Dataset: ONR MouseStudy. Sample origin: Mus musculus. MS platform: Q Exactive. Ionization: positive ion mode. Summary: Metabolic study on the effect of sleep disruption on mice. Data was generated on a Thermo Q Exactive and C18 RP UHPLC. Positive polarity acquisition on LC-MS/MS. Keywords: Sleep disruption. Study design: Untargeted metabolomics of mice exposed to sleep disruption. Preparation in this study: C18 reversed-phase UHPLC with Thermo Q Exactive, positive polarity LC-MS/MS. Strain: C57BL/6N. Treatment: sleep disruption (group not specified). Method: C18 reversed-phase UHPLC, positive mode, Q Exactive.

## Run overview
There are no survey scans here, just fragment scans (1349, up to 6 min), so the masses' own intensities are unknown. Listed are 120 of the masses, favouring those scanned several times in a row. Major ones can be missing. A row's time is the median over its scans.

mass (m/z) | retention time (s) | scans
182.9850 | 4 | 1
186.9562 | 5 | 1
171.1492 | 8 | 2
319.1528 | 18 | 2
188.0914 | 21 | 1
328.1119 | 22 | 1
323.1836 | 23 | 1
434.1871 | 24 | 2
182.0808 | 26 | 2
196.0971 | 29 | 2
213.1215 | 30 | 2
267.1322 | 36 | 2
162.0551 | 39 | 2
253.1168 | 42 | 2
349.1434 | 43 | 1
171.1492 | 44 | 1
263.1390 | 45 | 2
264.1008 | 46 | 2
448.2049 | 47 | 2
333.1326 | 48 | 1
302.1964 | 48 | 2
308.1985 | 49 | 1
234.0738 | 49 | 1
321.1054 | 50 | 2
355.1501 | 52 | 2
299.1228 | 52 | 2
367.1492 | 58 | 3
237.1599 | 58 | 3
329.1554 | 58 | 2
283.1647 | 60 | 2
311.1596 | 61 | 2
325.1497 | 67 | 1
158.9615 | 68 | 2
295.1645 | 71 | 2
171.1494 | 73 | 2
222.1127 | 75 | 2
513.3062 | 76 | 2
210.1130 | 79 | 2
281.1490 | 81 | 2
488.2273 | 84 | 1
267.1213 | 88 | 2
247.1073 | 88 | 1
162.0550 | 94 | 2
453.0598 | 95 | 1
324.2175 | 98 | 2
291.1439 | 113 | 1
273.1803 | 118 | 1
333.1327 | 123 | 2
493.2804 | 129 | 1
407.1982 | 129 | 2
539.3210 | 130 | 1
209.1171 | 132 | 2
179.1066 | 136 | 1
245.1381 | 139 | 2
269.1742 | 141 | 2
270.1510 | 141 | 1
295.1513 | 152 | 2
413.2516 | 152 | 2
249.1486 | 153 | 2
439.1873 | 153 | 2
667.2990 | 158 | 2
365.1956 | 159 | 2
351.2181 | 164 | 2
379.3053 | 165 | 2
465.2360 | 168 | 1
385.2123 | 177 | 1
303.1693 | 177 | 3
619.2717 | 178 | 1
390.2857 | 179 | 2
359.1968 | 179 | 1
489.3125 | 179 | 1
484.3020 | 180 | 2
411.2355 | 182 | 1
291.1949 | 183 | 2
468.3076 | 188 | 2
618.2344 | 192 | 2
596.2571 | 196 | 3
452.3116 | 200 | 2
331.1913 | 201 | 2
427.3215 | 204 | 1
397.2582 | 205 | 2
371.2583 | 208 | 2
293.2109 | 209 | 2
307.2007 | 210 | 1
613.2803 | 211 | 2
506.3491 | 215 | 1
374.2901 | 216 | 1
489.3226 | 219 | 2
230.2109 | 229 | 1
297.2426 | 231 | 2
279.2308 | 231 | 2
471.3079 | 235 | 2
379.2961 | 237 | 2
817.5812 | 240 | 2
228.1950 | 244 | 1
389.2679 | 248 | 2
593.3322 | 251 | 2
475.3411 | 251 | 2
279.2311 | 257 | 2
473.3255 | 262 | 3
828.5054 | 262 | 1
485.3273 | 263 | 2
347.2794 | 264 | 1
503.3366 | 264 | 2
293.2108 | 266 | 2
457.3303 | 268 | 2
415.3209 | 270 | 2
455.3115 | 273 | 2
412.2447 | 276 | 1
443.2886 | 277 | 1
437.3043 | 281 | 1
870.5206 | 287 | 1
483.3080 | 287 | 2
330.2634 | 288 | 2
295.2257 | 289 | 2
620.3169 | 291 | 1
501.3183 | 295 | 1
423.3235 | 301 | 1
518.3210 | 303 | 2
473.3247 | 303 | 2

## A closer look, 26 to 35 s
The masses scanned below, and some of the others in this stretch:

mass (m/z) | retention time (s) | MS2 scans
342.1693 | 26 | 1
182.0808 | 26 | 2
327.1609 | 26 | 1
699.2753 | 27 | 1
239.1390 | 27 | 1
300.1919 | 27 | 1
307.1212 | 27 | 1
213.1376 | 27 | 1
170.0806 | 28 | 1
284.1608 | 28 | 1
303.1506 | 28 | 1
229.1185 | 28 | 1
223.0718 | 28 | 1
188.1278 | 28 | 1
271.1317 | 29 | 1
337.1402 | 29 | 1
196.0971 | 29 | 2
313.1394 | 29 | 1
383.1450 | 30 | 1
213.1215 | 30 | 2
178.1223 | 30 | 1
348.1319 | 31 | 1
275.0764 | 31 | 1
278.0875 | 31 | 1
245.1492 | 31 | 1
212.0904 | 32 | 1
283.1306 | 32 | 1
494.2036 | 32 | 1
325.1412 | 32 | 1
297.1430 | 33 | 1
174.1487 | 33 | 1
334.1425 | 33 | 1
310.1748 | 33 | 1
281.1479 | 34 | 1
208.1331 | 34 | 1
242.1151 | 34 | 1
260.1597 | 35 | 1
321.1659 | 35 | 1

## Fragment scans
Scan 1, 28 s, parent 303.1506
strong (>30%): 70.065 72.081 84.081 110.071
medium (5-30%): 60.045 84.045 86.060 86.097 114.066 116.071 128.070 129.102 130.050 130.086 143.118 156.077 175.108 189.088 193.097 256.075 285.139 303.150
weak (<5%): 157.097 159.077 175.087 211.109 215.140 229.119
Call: Low-mass fragments fit 130.050 C5H8NO3+, 116.071 C5H10NO2+, 86.097 C5H12N+, 86.060 C4H8NO+, 84.081 C5H10N+, 84.045 C4H6NO+, 72.081 C4H10N+, 70.065 C4H8N+, 60.045 C2H6NO+. Possible markers: 86.097 (leucine or isoleucine immonium), 84.081 (lysine or pipecolate immonium), 70.065 (proline immonium). Formula candidates: C12H23N4O3S+ 0.11. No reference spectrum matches.

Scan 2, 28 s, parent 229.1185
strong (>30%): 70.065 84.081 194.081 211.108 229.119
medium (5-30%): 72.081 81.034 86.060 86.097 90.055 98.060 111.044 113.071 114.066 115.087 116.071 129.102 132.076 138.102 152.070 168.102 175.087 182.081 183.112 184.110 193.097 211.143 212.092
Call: The ion is C10H17N2O4+.
Assigned peaks: 229.119: precursor; 212.092: C10H14NO4+ (NH3 lost); 211.108: C10H15N2O3+ (H2O lost); 194.081: C10H12NO3+ (H2O + NH3 lost); 193.097: C10H13N2O2+ (2 H2O lost); 183.112: C9H15N2O2+ (CH2O2 lost); 182.081: C9H12NO3+ (CH5NO lost); 175.087: C10H11N2O+ (3 H2O lost); 168.102: C9H14NO2+ (CH3NO2 lost); 152.070: C8H10NO2+ (C2H7NO2 lost); 129.102: C6H13N2O+; 116.071: C5H10NO2+; 115.087: C5H11N2O+; 113.071: C5H9N2O+; 111.044: C6H7O2+; 98.060: C5H8NO+; 90.055: C3H8NO2+; 86.097: C5H12N+; 86.060: C4H8NO+; 84.081: C5H10N+; 81.034: C5H5O+; 72.081: C4H10N+; 70.065: C4H8N+

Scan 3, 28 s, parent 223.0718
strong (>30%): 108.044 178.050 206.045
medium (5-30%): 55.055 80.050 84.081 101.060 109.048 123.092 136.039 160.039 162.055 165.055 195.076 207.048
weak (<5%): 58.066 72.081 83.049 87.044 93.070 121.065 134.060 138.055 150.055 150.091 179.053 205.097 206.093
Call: Ion formula probably C10H11N2O4+.
Assigned peaks: 206.045: C10H8NO4+ (NH3 lost); 195.076: C9H11N2O3+ (CO lost); 178.050: C9H8NO3+ (CH3NO lost); 165.055: C9H9O3+ (CH2N2O lost); 162.055: C9H8NO2+ (CH3NO2 lost); 160.039: C9H6NO2+ (CH5NO2 lost); 136.039: C7H6NO2+ (C3H5NO2 lost); 134.060: C8H8NO+ (C2H3NO3 lost); 123.092: C7H11N2+ (C3O4 lost); 108.044: C6H6NO+; 93.070: C7H9+; 87.044: C4H7O2+; 80.050: C5H6N+; 55.055: C4H7+

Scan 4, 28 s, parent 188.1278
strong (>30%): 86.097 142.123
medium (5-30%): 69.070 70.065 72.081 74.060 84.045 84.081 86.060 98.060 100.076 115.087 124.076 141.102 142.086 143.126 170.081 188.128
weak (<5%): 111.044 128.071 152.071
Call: C9H18NO3+; most likely C9H17NO3 as [M+H]+. No structure assigned.
Candidates for C9H17NO3 [M+H]+, with the chance of each: 4-methyl-2-(propanoylamino)pentanoic acid, CCC(=O)NC(CC(C)C)C(=O)O (5%); 4-methyl-2-(2-oxopropylamino)pentanoic acid, CC(=O)CNC(CC(C)C)C(=O)O (5%); 3-methyl-2-(propanoylamino)pentanoic acid, CCC(=O)NC(C(=O)O)C(C)CC (in silico) (4%); something else (86%)
Assigned peaks: 188.128: precursor; 142.123: C8H16NO+ (CH2O2 lost); 142.086: C7H12NO2+ (C2H6O lost); 128.071: C6H10NO2+ (C3H8O lost); 124.076: C7H10NO+; 100.076: C5H10NO+ (C4H8O2 lost); 98.060: C5H8NO+ (C4H10O2 lost); 86.097: C5H12N+; 86.060: C4H8NO+; 84.081: C5H10N+; 84.045: C4H6NO+; 74.060: C3H8NO+; 72.081: C4H10N+; 70.065: C4H8N+; 69.070: C5H9+

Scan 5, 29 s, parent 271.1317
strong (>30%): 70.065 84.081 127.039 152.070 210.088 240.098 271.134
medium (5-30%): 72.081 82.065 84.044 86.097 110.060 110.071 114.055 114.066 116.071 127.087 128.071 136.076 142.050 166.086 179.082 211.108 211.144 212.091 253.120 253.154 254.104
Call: Losses from the precursor: NH3 to 254.104, H2O to 253.120. Low-mass fragments fit 86.097 C5H12N+, 84.081 C5H10N+, 84.044 C4H6NO+, 82.065 C5H8N+, 72.081 C4H10N+, 70.065 C4H8N+. Possible markers: 86.097 (leucine or isoleucine immonium), 84.081 (lysine or pipecolate immonium), 84.044 (glutamate or glutamine fragment). Formula candidates: C9H23N2O5S+ 0.11. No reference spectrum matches.

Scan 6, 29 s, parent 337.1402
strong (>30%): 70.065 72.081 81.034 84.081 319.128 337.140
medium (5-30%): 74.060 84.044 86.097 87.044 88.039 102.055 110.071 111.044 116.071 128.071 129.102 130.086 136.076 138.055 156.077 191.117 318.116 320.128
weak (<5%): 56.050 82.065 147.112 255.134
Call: Ion formula probably C16H21N2O6+.
Assigned peaks: 337.140: precursor; 319.128: C16H19N2O5+ (H2O lost); 255.134: C12H19N2O4+ (C4H2O2 lost); 191.117: C11H15N2O+; 147.112: C6H15N2O2+; 138.055: C7H8NO2+; 136.076: C8H10NO+; 130.086: C6H12NO2+; 129.102: C6H13N2O+; 128.071: C6H10NO2+; 116.071: C5H10NO2+; 111.044: C6H7O2+; 102.055: C4H8NO2+; 88.039: C3H6NO2+; 87.044: C4H7O2+; 86.097: C5H12N+; 84.081: C5H10N+; 84.044: C4H6NO+; 82.065: C5H8N+; 81.034: C5H5O+; 74.060: C3H8NO+; 72.081: C4H10N+; 70.065: C4H8N+; 56.050: C3H6N+

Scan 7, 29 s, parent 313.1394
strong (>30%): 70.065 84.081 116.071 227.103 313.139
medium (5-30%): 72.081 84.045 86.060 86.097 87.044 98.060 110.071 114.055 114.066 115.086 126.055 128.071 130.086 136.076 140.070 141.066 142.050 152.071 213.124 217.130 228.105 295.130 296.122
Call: Losses from the precursor: H2O to 295.130. Formula candidates: C14H21N2O6+ 0.66; C15H17N6O2+ 0.19. If right, neutral C14H20N2O6, [M+H]+. Assuming C14H21N2O6+: fragments: 295.130 C14H19N2O5+, 227.103 C10H15N2O4+, 213.124 C10H17N2O3+, 152.071 C8H10NO2+, 142.050 C6H8NO3+, 141.066 C6H9N2O2+, 140.070 C7H10NO2+, 136.076 C8H10NO+, 130.086 C6H12NO2+, 128.071 C6H10NO2+, 126.055 C6H8NO2+, 116.071 C5H10NO2+, 115.086 C5H11N2O+, 114.055 C5H8NO2+, 98.060 C5H8NO+, 87.044 C4H7O2+, 86.097 C5H12N+, 86.060 C4H8NO+, 84.081 C5H10N+, 84.045 C4H6NO+, 72.081 C4H10N+, 70.065 C4H8N+. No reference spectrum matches.

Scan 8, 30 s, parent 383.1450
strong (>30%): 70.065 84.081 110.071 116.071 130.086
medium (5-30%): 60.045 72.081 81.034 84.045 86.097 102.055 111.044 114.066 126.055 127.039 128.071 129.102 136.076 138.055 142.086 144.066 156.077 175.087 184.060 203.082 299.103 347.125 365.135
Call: Losses from the precursor: H2O to 365.135, 2 H2O to 347.125, C6H12O6 to 203.082. Low-mass fragments fit 144.066 C6H10NO3+, 116.071 C5H10NO2+, 102.055 C4H8NO2+, 86.097 C5H12N+, 84.081 C5H10N+, 84.045 C4H6NO+, 72.081 C4H10N+, 70.065 C4H8N+, 60.045 C2H6NO+. Possible markers: 86.097 (leucine or isoleucine immonium), 84.081 (lysine or pipecolate immonium), 84.045 (glutamate or glutamine fragment). No confident formula. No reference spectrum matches.

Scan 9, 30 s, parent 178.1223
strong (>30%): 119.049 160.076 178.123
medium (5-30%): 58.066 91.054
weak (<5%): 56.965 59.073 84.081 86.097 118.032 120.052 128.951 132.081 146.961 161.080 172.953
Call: The ion is C11H16NO+. Class: Benzene and substituted derivatives.
Candidates for C11H16NO [M]+, with the chance of each: (2-formylphenyl)methyl-trimethylazanium, C[N+](C)(C)Cc1ccccc1C=O (28%); (3-formylphenyl)methyl-trimethylazanium, C[N+](C)(C)Cc1cccc(C=O)c1 (22%); trimethyl(phenacyl)azanium, C[N+](C)(C)CC(=O)c1ccccc1 (10%); something else (40%)
Assigned peaks: 178.123: precursor; 119.049: C8H7O+ (C3H9N lost); 91.054: C7H7+ (C4H9NO lost); 84.081: C5H10N+ (C6H6O lost); 58.066: C3H8N+

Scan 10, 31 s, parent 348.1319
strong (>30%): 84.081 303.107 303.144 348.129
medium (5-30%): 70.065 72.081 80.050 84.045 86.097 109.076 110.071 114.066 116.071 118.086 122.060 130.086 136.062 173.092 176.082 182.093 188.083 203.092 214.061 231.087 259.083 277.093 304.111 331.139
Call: C15H23KN3O4+; most likely C15H23N3O4 as [M+K]+. No structure assigned. This ion alone may not settle the call.
Assigned peaks: 348.129: precursor; 277.093: C12H18KN2O3+ (C3H5NO lost); 259.083: C12H16KN2O2+ (C3H7NO2 lost); 176.082: C9H10N3O+; 173.092: C7H13N2O3+; 136.062: C4H10NO4+; 130.086: C6H12NO2+; 122.060: C7H8NO+; 118.086: C5H12NO2+; 116.071: C5H10NO2+; 114.066: C4H8N3O+; 110.071: C5H8N3+; 109.076: C6H9N2+; 86.097: C5H12N+; 84.081: C5H10N+; 84.045: C4H6NO+; 80.050: C5H6N+; 72.081: C4H10N+; 70.065: C4H8N+

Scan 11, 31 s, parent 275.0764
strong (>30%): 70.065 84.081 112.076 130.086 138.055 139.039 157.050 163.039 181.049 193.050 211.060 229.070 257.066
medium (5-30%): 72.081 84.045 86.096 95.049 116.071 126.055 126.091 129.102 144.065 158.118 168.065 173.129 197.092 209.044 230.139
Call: C10H12N4NaO4+; most likely C10H12N4O4 as [M+Na]+. No structure assigned. This scan alone may not settle the call.
Candidates for C10H12N4O4 [M+Na]+, with the chance of each: Deoxyinosine, O=c1[nH]cnc2c1ncn2C1CC(O)C(CO)O1 (20%); something else (80%)
Assigned peaks: 257.066: C10H10N4NaO3+ (H2O lost); 229.070: C9H10N4NaO2+ (CH2O2 lost); 211.060: C9H8N4NaO+ (CH2O2 + H2O lost); 168.065: C8H10NO3+; 144.065: C6H10NO3+; 139.039: C7H7O3+; 138.055: C7H8NO2+; 126.091: C7H12NO+; 126.055: C6H8NO2+; 116.071: C5H10NO2+; 112.076: C6H10NO+; 95.049: C6H7O+; 84.081: C5H10N+; 84.045: C4H6NO+; 72.081: C4H10N+; 70.065: C4H8N+

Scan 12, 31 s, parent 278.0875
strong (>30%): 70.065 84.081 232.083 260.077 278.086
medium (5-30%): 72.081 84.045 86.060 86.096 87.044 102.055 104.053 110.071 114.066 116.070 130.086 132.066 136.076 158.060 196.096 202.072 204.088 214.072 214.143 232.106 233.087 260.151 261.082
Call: Losses from the precursor: H2O to 260.077, CH2O2 to 232.083, CH2O2 + H2O to 214.072, C2H2O3 to 204.088. Formula candidates: C10H16NO8+ 0.50. If right, neutral C10H15NO8, [M+H]+. Assuming C10H16NO8+: fragment formulas: 260.077 C10H14NO7+, 232.083 C9H14NO6+, 214.072 C9H12NO5+, 204.088 C8H14NO5+, 202.072 C8H12NO5+, 136.076 C8H10NO+, 132.066 C5H10NO3+, 130.086 C6H12NO2+, 116.070 C5H10NO2+, 102.055 C4H8NO2+, 87.044 C4H7O2+, 86.096 C5H12N+, 86.060 C4H8NO+, 84.081 C5H10N+, 84.045 C4H6NO+, 72.081 C4H10N+, 70.065 C4H8N+. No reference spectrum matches.

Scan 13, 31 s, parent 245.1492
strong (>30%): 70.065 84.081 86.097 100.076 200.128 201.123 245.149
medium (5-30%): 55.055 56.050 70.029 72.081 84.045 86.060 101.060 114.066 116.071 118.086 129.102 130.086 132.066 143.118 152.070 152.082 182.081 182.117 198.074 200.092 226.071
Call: C11H21N2O4+; most likely C11H20N2O4 as [M+H]+. No structure assigned.
Assigned peaks: 245.149: precursor; 201.123: C9H17N2O3+ (C2H4O lost); 200.128: C10H18NO3+ (CH3NO lost); 200.092: C9H14NO4+ (C2H7N lost); 182.117: C10H16NO2+ (CH5NO2 lost); 182.081: C9H12NO3+; 152.070: C8H10NO2+; 143.118: C7H15N2O+; 132.066: C5H10NO3+; 130.086: C6H12NO2+; 129.102: C6H13N2O+; 118.086: C5H12NO2+; 116.071: C5H10NO2+; 101.060: C5H9O2+; 100.076: C5H10NO+; 86.097: C5H12N+; 86.060: C4H8NO+; 84.081: C5H10N+; 84.045: C4H6NO+; 72.081: C4H10N+; 70.065: C4H8N+; 70.029: C3H4NO+; 56.050: C3H6N+; 55.055: C4H7+

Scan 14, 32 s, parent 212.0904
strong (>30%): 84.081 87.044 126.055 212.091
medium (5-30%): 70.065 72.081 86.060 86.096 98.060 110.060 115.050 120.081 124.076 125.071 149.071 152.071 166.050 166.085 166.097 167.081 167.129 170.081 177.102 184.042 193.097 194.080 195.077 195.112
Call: C10H14NO4+; most likely C10H13NO4 as [M+H]+. No structure assigned.
Assigned peaks: 212.091: precursor; 170.081: C8H12NO3+ (C2H2O lost); 166.085: C9H12NO2+ (CH2O2 lost); 166.050: C8H8NO3+ (C2H6O lost); 152.071: C8H10NO2+ (C2H4O2 lost); 126.055: C6H8NO2+ (C4H6O2 lost); 124.076: C7H10NO+ (C3H4O3 lost); 120.081: C8H10N+ (C2H4O4 lost); 110.060: C6H8NO+; 98.060: C5H8NO+; 87.044: C4H7O2+; 86.060: C4H8NO+; 84.081: C5H10N+; 72.081: C4H10N+; 70.065: C4H8N+

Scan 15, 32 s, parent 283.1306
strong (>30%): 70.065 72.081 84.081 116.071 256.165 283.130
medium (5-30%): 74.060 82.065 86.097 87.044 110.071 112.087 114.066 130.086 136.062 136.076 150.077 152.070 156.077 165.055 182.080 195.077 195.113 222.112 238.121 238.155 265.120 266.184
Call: Tentatively Thr-Tyr, CC(O)C(N)C(=O)NC(Cc1ccc(O)cc1)C(=O)O or a related isomer (C13H18N2O5, [M+H]+). This scan alone may not settle the call.
Assigned peaks: 283.130: precursor; 265.120: C13H17N2O4+ (H2O lost); 222.112: C12H16NO3+ (CH3NO2 lost); 195.113: C10H15N2O2+ (C3H4O3 lost); 195.077: C9H11N2O3+ (C4H8O2 lost); 182.080: C9H12NO3+; 165.055: C9H9O3+; 152.070: C8H10NO2+; 150.077: C5H12NO4+; 136.076: C8H10NO+; 136.062: C4H10NO4+; 130.086: C6H12NO2+; 116.071: C5H10NO2+; 87.044: C4H7O2+; 86.097: C5H12N+; 84.081: C5H10N+; 82.065: C5H8N+; 74.060: C3H8NO+; 72.081: C4H10N+; 70.065: C4H8N+

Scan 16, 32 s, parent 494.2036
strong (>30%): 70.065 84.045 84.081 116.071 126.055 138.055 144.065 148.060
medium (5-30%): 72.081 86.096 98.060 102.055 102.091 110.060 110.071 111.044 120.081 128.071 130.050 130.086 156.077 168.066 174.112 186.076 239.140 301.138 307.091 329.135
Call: Low-mass fragments fit 144.065 C6H10NO3+, 130.050 C5H8NO3+, 120.081 C8H10N+, 116.071 C5H10NO2+, 102.055 C4H8NO2+, 86.096 C5H12N+, 84.081 C5H10N+, 84.045 C4H6NO+, 72.081 C4H10N+, 70.065 C4H8N+. Possible markers: 84.081 (lysine or pipecolate immonium), 84.045 (glutamate or glutamine fragment), 70.065 (proline immonium). Formula candidates: C24H32NO10+ 0.19. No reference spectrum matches.

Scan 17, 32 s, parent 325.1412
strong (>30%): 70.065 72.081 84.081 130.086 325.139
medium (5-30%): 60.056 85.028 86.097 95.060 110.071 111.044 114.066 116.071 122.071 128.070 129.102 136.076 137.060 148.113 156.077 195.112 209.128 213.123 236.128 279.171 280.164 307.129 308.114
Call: Ion formula probably C15H21N2O6+. This scan alone may not settle the call.
Assigned peaks: 325.139: precursor; 308.114: C15H18NO6+ (NH3 lost); 307.129: C15H19N2O5+ (H2O lost); 236.128: C13H18NO3+ (C2H3NO3 lost); 213.123: C10H17N2O3+; 209.128: C11H17N2O2+; 195.112: C10H15N2O2+; 148.113: C10H14N+; 137.060: C8H9O2+; 136.076: C8H10NO+; 130.086: C6H12NO2+; 129.102: C6H13N2O+; 128.070: C6H10NO2+; 116.071: C5H10NO2+; 111.044: C6H7O2+; 95.060: C5H7N2+; 86.097: C5H12N+; 85.028: C4H5O2+; 84.081: C5H10N+; 72.081: C4H10N+; 70.065: C4H8N+

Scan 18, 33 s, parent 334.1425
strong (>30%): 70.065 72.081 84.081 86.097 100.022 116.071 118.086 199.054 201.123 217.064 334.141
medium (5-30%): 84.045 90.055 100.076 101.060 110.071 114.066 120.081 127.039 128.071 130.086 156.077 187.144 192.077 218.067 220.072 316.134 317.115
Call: Ion formula probably C13H24N3O5S+.
Assigned peaks: 334.141: precursor; 317.115: C13H21N2O5S+ (NH3 lost); 316.134: C13H22N3O4S+ (H2O lost); 220.072: C10H10N3O3+; 217.064: C8H13N2O3S+; 201.123: C9H17N2O3+; 199.054: C8H11N2O2S+; 187.144: C9H19N2O2+; 156.077: C6H10N3O2+; 130.086: C6H12NO2+; 128.071: C6H10NO2+; 127.039: C6H7O3+; 120.081: C8H10N+; 118.086: C5H12NO2+; 116.071: C5H10NO2+; 114.066: C4H8N3O+; 110.071: C5H8N3+; 101.060: C5H9O2+; 100.076: C5H10NO+; 100.022: C4H6NS+; 90.055: C3H8NO2+; 86.097: C5H12N+; 84.081: C5H10N+; 84.045: C4H6NO+; 72.081: C4H10N+; 70.065: C4H8N+

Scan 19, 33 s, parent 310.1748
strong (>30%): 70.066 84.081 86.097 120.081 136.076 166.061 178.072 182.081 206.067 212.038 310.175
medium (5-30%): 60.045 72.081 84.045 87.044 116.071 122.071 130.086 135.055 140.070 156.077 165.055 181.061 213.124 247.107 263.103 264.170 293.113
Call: Appears at about the same time as scan 10, and together they fit one molecule, C15H23N3O4, as [M+K]+ there and [M+H]+ here. Tentatively Pro-Pro-Pro, O=C(O)C1CCCN1C(=O)C1CCCN1C(=O)C1CCCN1 or a related isomer (C15H23N3O4, [M+H]+).
Assigned peaks: 310.175: precursor; 264.170: C14H22N3O2+ (CH2O2 lost); 247.107: C13H15N2O3+; 213.124: C10H17N2O3+ (C5H7NO lost); 182.081: C9H12NO3+; 181.061: C8H9N2O3+; 166.061: C7H8N3O2+; 165.055: C9H9O3+; 156.077: C6H10N3O2+; 140.070: C7H10NO2+; 136.076: C8H10NO+; 135.055: C7H7N2O+; 130.086: C6H12NO2+; 122.071: C6H8N3+; 120.081: C8H10N+; 116.071: C5H10NO2+; 87.044: C4H7O2+; 86.097: C5H12N+; 84.081: C5H10N+; 84.045: C4H6NO+; 72.081: C4H10N+; 70.066: C4H8N+; 60.045: C2H6NO+

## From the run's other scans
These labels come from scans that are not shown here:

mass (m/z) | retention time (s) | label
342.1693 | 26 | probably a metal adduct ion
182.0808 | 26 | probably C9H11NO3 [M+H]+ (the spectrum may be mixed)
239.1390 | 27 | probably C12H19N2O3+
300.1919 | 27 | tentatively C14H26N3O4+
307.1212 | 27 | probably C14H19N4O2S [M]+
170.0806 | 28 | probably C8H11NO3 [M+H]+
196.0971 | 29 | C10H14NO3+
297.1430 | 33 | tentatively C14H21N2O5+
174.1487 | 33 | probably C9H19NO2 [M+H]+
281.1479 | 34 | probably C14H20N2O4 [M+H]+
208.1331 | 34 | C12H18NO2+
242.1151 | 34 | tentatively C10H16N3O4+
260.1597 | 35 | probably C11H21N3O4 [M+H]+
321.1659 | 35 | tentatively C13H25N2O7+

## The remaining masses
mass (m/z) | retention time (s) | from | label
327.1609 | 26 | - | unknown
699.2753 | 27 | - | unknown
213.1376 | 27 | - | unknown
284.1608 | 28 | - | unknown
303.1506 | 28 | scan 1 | unknown
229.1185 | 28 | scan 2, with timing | probably [M+NH4]+ of the molecule that gives 212.0904 (C10H13NO4)
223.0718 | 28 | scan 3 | tentatively C10H11N2O4+
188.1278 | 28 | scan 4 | probably C9H17NO3 [M+H]+
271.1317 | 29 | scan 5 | unknown
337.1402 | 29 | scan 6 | tentatively C16H21N2O6+
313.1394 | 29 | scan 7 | unknown
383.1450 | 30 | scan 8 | unknown
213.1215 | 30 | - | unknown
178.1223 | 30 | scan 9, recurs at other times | C11H16NO+ (perhaps background, or a peak's tail)
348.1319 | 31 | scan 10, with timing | probably [M+K]+ of the molecule that gives 310.1748 (tentatively Pro-Pro-Pro or an isomer)
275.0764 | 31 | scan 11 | probably C10H12N4O4 [M+Na]+
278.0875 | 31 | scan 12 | unknown
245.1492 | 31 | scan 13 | probably C11H20N2O4 [M+H]+
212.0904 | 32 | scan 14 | probably C10H13NO4 [M+H]+
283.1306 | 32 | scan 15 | tentatively Thr-Tyr or an isomer, C13H18N2O5 [M+H]+
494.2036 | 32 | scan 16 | unknown
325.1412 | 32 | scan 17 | tentatively C15H21N2O6+
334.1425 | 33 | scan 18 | tentatively C13H24N3O5S+
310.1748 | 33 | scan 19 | tentatively Pro-Pro-Pro or an isomer, C15H23N3O4 [M+H]+

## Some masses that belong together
- At 32 s, 2 masses probably come from one molecule, C10H13NO4: 212.0904 [M+H]+ and 229.1185 [M+NH4]+.
- At 33 s, 2 masses probably come from one molecule, tentatively Pro-Pro-Pro or an isomer (C15H23N3O4): 310.1748 [M+H]+ and 348.1319 [M+K]+.